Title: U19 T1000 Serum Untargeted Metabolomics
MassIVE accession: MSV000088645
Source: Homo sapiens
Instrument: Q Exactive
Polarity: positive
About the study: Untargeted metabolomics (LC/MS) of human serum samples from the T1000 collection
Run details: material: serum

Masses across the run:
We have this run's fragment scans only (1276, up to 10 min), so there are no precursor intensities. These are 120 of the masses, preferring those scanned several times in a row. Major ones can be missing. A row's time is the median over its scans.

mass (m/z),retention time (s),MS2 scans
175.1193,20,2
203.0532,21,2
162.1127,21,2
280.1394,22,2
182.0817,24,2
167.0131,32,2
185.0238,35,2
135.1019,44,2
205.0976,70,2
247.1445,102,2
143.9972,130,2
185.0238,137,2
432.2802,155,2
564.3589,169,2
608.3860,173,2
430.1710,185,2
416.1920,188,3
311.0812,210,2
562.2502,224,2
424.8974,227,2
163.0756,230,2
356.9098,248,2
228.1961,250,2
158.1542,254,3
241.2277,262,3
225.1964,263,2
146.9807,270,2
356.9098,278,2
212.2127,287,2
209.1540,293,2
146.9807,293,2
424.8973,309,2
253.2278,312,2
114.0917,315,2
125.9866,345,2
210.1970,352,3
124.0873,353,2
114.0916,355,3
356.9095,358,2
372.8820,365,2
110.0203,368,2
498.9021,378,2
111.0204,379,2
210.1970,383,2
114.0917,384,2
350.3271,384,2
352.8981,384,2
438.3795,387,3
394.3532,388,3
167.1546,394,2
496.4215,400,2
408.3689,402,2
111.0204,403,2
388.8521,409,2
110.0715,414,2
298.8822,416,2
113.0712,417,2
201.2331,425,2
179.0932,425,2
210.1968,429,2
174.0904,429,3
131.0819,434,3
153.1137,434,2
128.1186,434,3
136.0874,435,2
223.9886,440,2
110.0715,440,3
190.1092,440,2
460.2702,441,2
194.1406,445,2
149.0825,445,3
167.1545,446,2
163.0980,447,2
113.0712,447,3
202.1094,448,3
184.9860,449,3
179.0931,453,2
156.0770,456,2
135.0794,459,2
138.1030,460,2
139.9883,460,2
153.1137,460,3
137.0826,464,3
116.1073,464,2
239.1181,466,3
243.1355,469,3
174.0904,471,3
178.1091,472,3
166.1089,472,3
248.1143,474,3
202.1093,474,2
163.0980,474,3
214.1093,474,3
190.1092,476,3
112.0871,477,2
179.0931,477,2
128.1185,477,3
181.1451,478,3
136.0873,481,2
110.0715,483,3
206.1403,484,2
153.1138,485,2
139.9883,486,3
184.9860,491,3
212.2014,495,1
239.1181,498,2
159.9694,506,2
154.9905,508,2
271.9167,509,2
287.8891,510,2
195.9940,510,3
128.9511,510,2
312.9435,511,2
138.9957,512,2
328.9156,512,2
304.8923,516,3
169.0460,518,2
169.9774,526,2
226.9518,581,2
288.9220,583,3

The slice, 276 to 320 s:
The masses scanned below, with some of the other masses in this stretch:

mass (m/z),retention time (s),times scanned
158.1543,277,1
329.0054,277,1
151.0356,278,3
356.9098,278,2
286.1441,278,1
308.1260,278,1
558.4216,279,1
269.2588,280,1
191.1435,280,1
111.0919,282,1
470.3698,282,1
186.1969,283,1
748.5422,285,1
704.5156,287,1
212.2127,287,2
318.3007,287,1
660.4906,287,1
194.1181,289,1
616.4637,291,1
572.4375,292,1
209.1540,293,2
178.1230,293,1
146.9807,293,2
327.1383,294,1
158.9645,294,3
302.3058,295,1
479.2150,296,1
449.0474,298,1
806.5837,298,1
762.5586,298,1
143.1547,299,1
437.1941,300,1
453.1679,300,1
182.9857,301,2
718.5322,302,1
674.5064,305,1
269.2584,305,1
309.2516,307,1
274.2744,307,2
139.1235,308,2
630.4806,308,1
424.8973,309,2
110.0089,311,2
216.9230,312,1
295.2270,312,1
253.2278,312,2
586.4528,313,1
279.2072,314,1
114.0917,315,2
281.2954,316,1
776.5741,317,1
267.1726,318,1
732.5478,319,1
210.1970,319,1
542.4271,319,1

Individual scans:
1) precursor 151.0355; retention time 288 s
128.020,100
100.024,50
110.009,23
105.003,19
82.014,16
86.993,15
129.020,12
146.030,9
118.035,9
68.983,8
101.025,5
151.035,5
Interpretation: Likely magnesium adduct ion: MgC5H7N2O2+. Estimated probability 0.79.

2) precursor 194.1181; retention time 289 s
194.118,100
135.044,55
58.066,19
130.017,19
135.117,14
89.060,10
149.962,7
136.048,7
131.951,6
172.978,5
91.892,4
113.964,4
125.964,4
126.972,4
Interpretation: Tentative composition C11H16NO2+. Estimated probability 0.62.
Peak formulas, by exact mass: 194.118 precursor; 135.117 C10H15+ (CHNO2 lost); 135.044 C8H7O2+ (C3H9N lost); 58.066 C3H8N+
Ranked candidates: 34% (3-carboxyphenyl)methyl-trimethylazanium, C[N+](C)(C)Cc1cccc(C(=O)O)c1 as [M]+; 12% (4-carboxyphenyl)methyl-trimethylazanium, C[N+](C)(C)Cc1ccc(C(=O)O)cc1 as [M]+; 5% 1,3-Benzodioxolylbutanamine, CCC(N)Cc1ccc2c(c1)OCO2 as [M+H]+; 49% other

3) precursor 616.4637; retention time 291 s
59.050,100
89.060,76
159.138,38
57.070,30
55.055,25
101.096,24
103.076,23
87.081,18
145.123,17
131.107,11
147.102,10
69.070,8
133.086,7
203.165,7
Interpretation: [M+NH4]+ of C30H62O11; a weak lead is CCCCCCCCCCOCCOCCOCCOCCOCCOCCOCCOCCOCCOCCO or something close to it. Estimated probability 0.51. Class: Organooxygen compounds.
Peak formulas, by exact mass: 203.165 C11H23O3+; 159.138 C9H19O2+; 147.102 C7H15O3+; 145.123 C8H17O2+; 133.086 C6H13O3+; 131.107 C7H15O2+; 103.076 C5H11O2+; 101.096 C6H13O+; 89.060 C4H9O2+; 87.081 C5H11O+; 69.070 C5H9+; 59.050 C3H7O+; 57.070 C4H9+; 55.055 C4H7+

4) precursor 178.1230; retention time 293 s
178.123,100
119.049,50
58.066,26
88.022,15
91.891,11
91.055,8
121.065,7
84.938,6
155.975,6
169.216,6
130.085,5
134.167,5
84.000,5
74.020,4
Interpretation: Ion formula C11H16NO+; adduct and structure open. A better scan would help confirm this. Estimated probability 0.98.
Peak formulas, by exact mass: 178.123 precursor; 121.065 C8H9O+ (C3H7N lost); 119.049 C8H7O+ (C3H9N lost); 91.055 C7H7+ (C4H9NO lost); 58.066 C3H8N+
Ranked candidates for C11H16NO [M]+: 20% trimethyl(phenacyl)azanium, C[N+](C)(C)CC(=O)c1ccccc1; 16% (3-formylphenyl)methyl-trimethylazanium, C[N+](C)(C)Cc1cccc(C=O)c1; 15% (2-formylphenyl)methyl-trimethylazanium, C[N+](C)(C)Cc1ccccc1C=O; 3% (4-formylphenyl)methyl-trimethylazanium, C[N+](C)(C)Cc1ccc(C=O)cc1; 46% other

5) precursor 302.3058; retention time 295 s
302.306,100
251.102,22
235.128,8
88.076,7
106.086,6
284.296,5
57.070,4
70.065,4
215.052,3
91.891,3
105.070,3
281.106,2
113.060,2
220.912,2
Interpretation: Ion formula C18H40NO2+; adduct and structure open.

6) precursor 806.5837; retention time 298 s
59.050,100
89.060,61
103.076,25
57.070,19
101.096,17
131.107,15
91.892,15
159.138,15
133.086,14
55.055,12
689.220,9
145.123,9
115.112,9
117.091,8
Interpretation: C39H84NO15+; most likely C39H80O15 as [M+NH4]+. No structure assigned. Estimated probability 0.76. Class: Organooxygen compounds.
Peak formulas, by exact mass: 159.138 C9H19O2+; 145.123 C8H17O2+; 133.086 C6H13O3+; 131.107 C7H15O2+; 117.091 C6H13O2+; 115.112 C7H15O+; 103.076 C5H11O2+; 101.096 C6H13O+; 89.060 C4H9O2+; 59.050 C3H7O+; 57.070 C4H9+; 55.055 C4H7+

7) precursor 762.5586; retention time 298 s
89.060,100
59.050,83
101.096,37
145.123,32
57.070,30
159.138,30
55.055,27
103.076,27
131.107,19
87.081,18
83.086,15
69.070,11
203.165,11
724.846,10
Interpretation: Tentative composition C37H80NO14+. Estimated probability 0.84. Class: Organooxygen compounds.
Peak formulas, by exact mass: 203.165 C11H23O3+; 159.138 C9H19O2+; 145.123 C8H17O2+; 131.107 C7H15O2+; 103.076 C5H11O2+; 101.096 C6H13O+; 89.060 C4H9O2+; 87.081 C5H11O+; 83.086 C6H11+; 69.070 C5H9+; 59.050 C3H7O+; 57.070 C4H9+; 55.055 C4H7+

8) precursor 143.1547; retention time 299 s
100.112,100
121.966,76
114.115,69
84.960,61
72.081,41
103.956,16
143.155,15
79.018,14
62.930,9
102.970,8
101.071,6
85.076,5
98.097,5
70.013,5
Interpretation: C8H19N2+; most likely C8H18N2 as [M+H]+. No structure assigned. Estimated probability 0.73.
Peak formulas, by exact mass: 143.155 precursor; 100.112 C6H14N+ (C2H5N lost); 98.097 C6H12N+ (C2H7N lost); 85.076 C4H9N2+ (C4H10 lost); 72.081 C4H10N+ (C4H9N lost)

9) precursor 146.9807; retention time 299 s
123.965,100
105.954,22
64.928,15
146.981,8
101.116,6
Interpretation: Reads as inorganic or metal-containing ion. Estimated probability 0.80.

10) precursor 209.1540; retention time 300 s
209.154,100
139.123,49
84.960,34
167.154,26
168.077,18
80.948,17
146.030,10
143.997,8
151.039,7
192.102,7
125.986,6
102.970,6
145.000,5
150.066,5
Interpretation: Tentative composition C13H21O2+. The call may need more than this one scan. Much of the strong signal is not assigned to this ion.

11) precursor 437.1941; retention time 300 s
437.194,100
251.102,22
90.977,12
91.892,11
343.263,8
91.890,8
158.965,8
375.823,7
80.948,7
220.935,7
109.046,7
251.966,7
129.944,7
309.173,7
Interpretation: Tentative composition C24H30NaO6+. A better scan would help confirm this.

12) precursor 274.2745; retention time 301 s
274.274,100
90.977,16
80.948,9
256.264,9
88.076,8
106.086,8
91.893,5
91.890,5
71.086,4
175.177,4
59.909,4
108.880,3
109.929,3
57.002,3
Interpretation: Tentative composition C16H36NO2+. A better scan would help confirm this.

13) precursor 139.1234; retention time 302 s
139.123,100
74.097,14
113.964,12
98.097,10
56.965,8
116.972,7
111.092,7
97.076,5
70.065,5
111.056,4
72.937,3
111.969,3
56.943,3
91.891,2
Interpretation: Tentative composition C8H15N2+. A better scan would help confirm this.

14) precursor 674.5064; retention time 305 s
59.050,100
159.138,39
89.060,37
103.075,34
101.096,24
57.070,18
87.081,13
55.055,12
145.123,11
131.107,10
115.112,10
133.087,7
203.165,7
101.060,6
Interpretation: C33H72NO12+; most likely C33H68O12 as [M+NH4]+. No structure assigned. Estimated probability 0.90. Class: Organooxygen compounds.
Peak formulas, by exact mass: 203.165 C11H23O3+; 159.138 C9H19O2+; 145.123 C8H17O2+; 133.087 C6H13O3+; 131.107 C7H15O2+; 115.112 C7H15O+; 103.075 C5H11O2+; 101.096 C6H13O+; 101.060 C5H9O2+; 89.060 C4H9O2+; 87.081 C5H11O+; 59.050 C3H7O+; 57.070 C4H9+; 55.055 C4H7+

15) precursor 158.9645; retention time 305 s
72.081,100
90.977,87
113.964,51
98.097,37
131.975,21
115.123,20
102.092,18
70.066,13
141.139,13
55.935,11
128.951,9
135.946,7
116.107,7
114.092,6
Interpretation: Reads as salt cluster ion. A better scan would help confirm this. Estimated probability 0.78.

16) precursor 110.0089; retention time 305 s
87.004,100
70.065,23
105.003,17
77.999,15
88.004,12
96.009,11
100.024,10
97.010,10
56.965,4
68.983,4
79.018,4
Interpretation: Likely magnesium adduct ion: MgC3H4NO2+. Estimated probability 0.94.

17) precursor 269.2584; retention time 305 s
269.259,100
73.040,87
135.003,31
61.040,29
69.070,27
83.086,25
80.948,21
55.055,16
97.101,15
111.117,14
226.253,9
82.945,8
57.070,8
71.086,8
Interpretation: C16H33N2O+; most likely C16H32N2O as [M+H]+. No structure assigned. Estimated probability 0.79.
Peak formulas, by exact mass: 269.259 precursor; 226.253 C15H32N+ (HNCO lost); 111.117 C8H15+; 97.101 C7H13+; 83.086 C6H11+; 73.040 C2H5N2O+; 71.086 C5H11+; 69.070 C5H9+; 57.070 C4H9+; 55.055 C4H7+

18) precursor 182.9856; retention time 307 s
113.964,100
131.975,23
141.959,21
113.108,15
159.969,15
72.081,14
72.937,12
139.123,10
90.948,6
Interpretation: Reads as inorganic or metal-containing ion. Estimated probability 0.80.

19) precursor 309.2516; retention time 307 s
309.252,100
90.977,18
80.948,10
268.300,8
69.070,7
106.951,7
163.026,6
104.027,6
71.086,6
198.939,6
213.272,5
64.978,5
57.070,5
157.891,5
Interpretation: Tentative composition C16H34N2NaO2+. This ion alone may not settle the call.

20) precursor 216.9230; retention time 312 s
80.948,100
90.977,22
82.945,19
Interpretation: Likely salt cluster ion: C2O2ClF3Na3+. Estimated probability 0.97.

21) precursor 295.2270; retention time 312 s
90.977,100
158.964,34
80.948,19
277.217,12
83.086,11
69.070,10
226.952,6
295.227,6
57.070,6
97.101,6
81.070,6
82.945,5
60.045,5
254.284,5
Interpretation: C18H31O3+; most likely C18H30O3 as [M+H]+. No structure assigned. Much of the strong signal is not assigned to this ion.

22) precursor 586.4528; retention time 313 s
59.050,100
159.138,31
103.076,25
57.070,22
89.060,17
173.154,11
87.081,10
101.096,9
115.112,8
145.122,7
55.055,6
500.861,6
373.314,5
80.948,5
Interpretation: C29H64NO10+; most likely C29H60O10 as [M+NH4]+. No structure assigned. Estimated probability 0.88. Class: Organooxygen compounds.
Peak formulas, by exact mass: 173.154 C10H21O2+; 159.138 C9H19O2+; 145.122 C8H17O2+; 115.112 C7H15O+; 103.076 C5H11O2+; 101.096 C6H13O+; 89.060 C4H9O2+; 87.081 C5H11O+; 59.050 C3H7O+; 57.070 C4H9+; 55.055 C4H7+

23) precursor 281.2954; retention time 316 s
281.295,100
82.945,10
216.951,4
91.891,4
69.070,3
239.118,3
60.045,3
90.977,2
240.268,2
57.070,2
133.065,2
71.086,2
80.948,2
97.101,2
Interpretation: Low-mass fragments fit 97.101 C7H13+, 71.086 C5H11+, 69.070 C5H9+, 60.045 C2H6NO+, 57.070 C4H9+. No formula scored well. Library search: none.

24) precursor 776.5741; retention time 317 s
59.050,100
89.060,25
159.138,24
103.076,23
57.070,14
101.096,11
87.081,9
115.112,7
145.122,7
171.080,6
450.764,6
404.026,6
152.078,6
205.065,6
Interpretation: C38H82NO14+; most likely C38H78O14 as [M+NH4]+. No structure assigned. A better scan would help confirm this. Estimated probability 0.74.
Peak formulas, by exact mass: 205.065 C15H9O+; 171.080 C12H11O+; 159.138 C9H19O2+; 145.122 C8H17O2+; 115.112 C7H15O+; 103.076 C5H11O2+; 101.096 C6H13O+; 89.060 C4H9O2+; 87.081 C5H11O+; 59.050 C3H7O+; 57.070 C4H9+

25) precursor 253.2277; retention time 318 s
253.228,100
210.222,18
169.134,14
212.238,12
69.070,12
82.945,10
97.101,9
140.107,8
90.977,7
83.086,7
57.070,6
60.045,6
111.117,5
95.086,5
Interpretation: C15H29N2O+; most likely C15H28N2O as [M+H]+. No structure assigned. A better scan would help confirm this. Estimated probability 0.74.
Peak formulas, by exact mass: 253.228 precursor; 210.222 C14H28N+ (HNCO lost); 169.134 C9H17N2O+ (C6H12 lost); 140.107 C8H14NO+; 111.117 C8H15+; 97.101 C7H13+; 95.086 C7H11+; 83.086 C6H11+; 69.070 C5H9+; 60.045 C2H6NO+; 57.070 C4H9+
Ranked candidates for C15H28N2O [M+H]+: 14% bis(4-ethylpiperidin-1-yl)methanone, CCC1CCN(C(=O)N2CCC(CC)CC2)CC1; 13% bis(3-ethylpiperidin-1-yl)methanone, CCC1CCCN(C(=O)N2CCCC(CC)C2)C1; 3% CC(C)C=C1CCCCC1N(C)C(=O)NC(C)C; 70% other

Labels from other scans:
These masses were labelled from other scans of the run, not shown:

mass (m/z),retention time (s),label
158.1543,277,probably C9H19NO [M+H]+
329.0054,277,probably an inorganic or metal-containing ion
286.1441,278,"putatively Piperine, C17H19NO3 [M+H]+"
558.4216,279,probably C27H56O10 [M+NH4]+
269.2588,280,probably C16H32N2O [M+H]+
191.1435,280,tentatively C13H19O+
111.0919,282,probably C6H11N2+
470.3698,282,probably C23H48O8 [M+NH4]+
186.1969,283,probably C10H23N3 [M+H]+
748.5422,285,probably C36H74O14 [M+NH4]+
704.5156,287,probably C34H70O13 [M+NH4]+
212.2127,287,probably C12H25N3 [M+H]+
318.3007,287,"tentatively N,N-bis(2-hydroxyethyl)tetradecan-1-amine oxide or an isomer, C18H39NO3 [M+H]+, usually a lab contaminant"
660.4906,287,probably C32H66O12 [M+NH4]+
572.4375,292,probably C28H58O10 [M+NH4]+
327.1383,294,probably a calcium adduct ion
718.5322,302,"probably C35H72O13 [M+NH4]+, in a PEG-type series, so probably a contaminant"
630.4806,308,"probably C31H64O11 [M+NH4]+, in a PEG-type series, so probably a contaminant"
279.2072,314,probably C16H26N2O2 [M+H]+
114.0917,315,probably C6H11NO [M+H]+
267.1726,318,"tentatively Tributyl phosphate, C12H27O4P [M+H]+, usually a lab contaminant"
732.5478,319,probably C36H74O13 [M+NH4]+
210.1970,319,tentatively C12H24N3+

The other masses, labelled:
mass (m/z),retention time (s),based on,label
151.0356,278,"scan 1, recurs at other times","probably a magnesium adduct ion (perhaps background, or a peak's tail)"
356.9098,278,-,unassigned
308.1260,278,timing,probably [M+Na]+ of the molecule that gives 286.1441 (putatively Piperine)
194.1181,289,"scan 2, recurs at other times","tentatively C11H16NO2+ (perhaps background, or a peak's tail)"
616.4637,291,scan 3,"tentatively CCCCCCCCCCOCCOCCOCCOCCOCCOCCOCCOCCOCCOCCO or an isomer, C30H62O11 [M+NH4]+, usually a lab contaminant"
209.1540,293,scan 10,tentatively C13H21O2+ (the spectrum may be mixed)
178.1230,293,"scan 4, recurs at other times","probably C11H16NO+ (perhaps background, or a peak's tail)"
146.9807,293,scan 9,probably an inorganic or metal-containing ion
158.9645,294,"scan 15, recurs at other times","probably a salt cluster ion (perhaps background, or a peak's tail)"
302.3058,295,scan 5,probably C18H40NO2+
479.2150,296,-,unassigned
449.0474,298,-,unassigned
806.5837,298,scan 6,"probably C39H80O15 [M+NH4]+, in a PEG-type series, so probably a contaminant"
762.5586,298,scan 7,"tentatively C37H80NO14+, in a PEG-type series, so probably a contaminant"
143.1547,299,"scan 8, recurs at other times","probably C8H18N2 [M+H]+ (perhaps background, or a peak's tail)"
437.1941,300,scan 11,tentatively C24H30NaO6+
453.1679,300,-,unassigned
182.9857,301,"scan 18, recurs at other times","probably an inorganic or metal-containing ion (perhaps background, or a peak's tail)"
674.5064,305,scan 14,"probably C33H68O12 [M+NH4]+, in a PEG-type series, so probably a contaminant"
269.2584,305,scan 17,probably C16H32N2O [M+H]+
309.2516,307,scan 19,tentatively C16H34N2NaO2+
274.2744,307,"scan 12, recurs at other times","tentatively C16H36NO2+ (perhaps background, or a peak's tail)"
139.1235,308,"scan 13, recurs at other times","tentatively C8H15N2+ (perhaps background, or a peak's tail)"
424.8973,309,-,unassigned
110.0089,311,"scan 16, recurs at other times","probably a magnesium adduct ion (perhaps background, or a peak's tail)"
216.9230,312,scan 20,probably a salt cluster ion
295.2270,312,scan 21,probably C18H30O3 [M+H]+ (the spectrum may be mixed)
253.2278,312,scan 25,probably C15H28N2O [M+H]+
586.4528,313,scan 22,"probably C29H60O10 [M+NH4]+, in a PEG-type series, so probably a contaminant"
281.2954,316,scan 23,unassigned
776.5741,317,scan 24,probably C38H78O14 [M+NH4]+
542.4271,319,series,"probably an ethoxylated polymer, in a series 44.026 Da apart in neutral mass"

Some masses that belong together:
- At 278 s, 2 masses probably come from one molecule, putatively Piperine (C17H19NO3): 286.1441 [M+H]+ and 308.1260 [M+Na]+.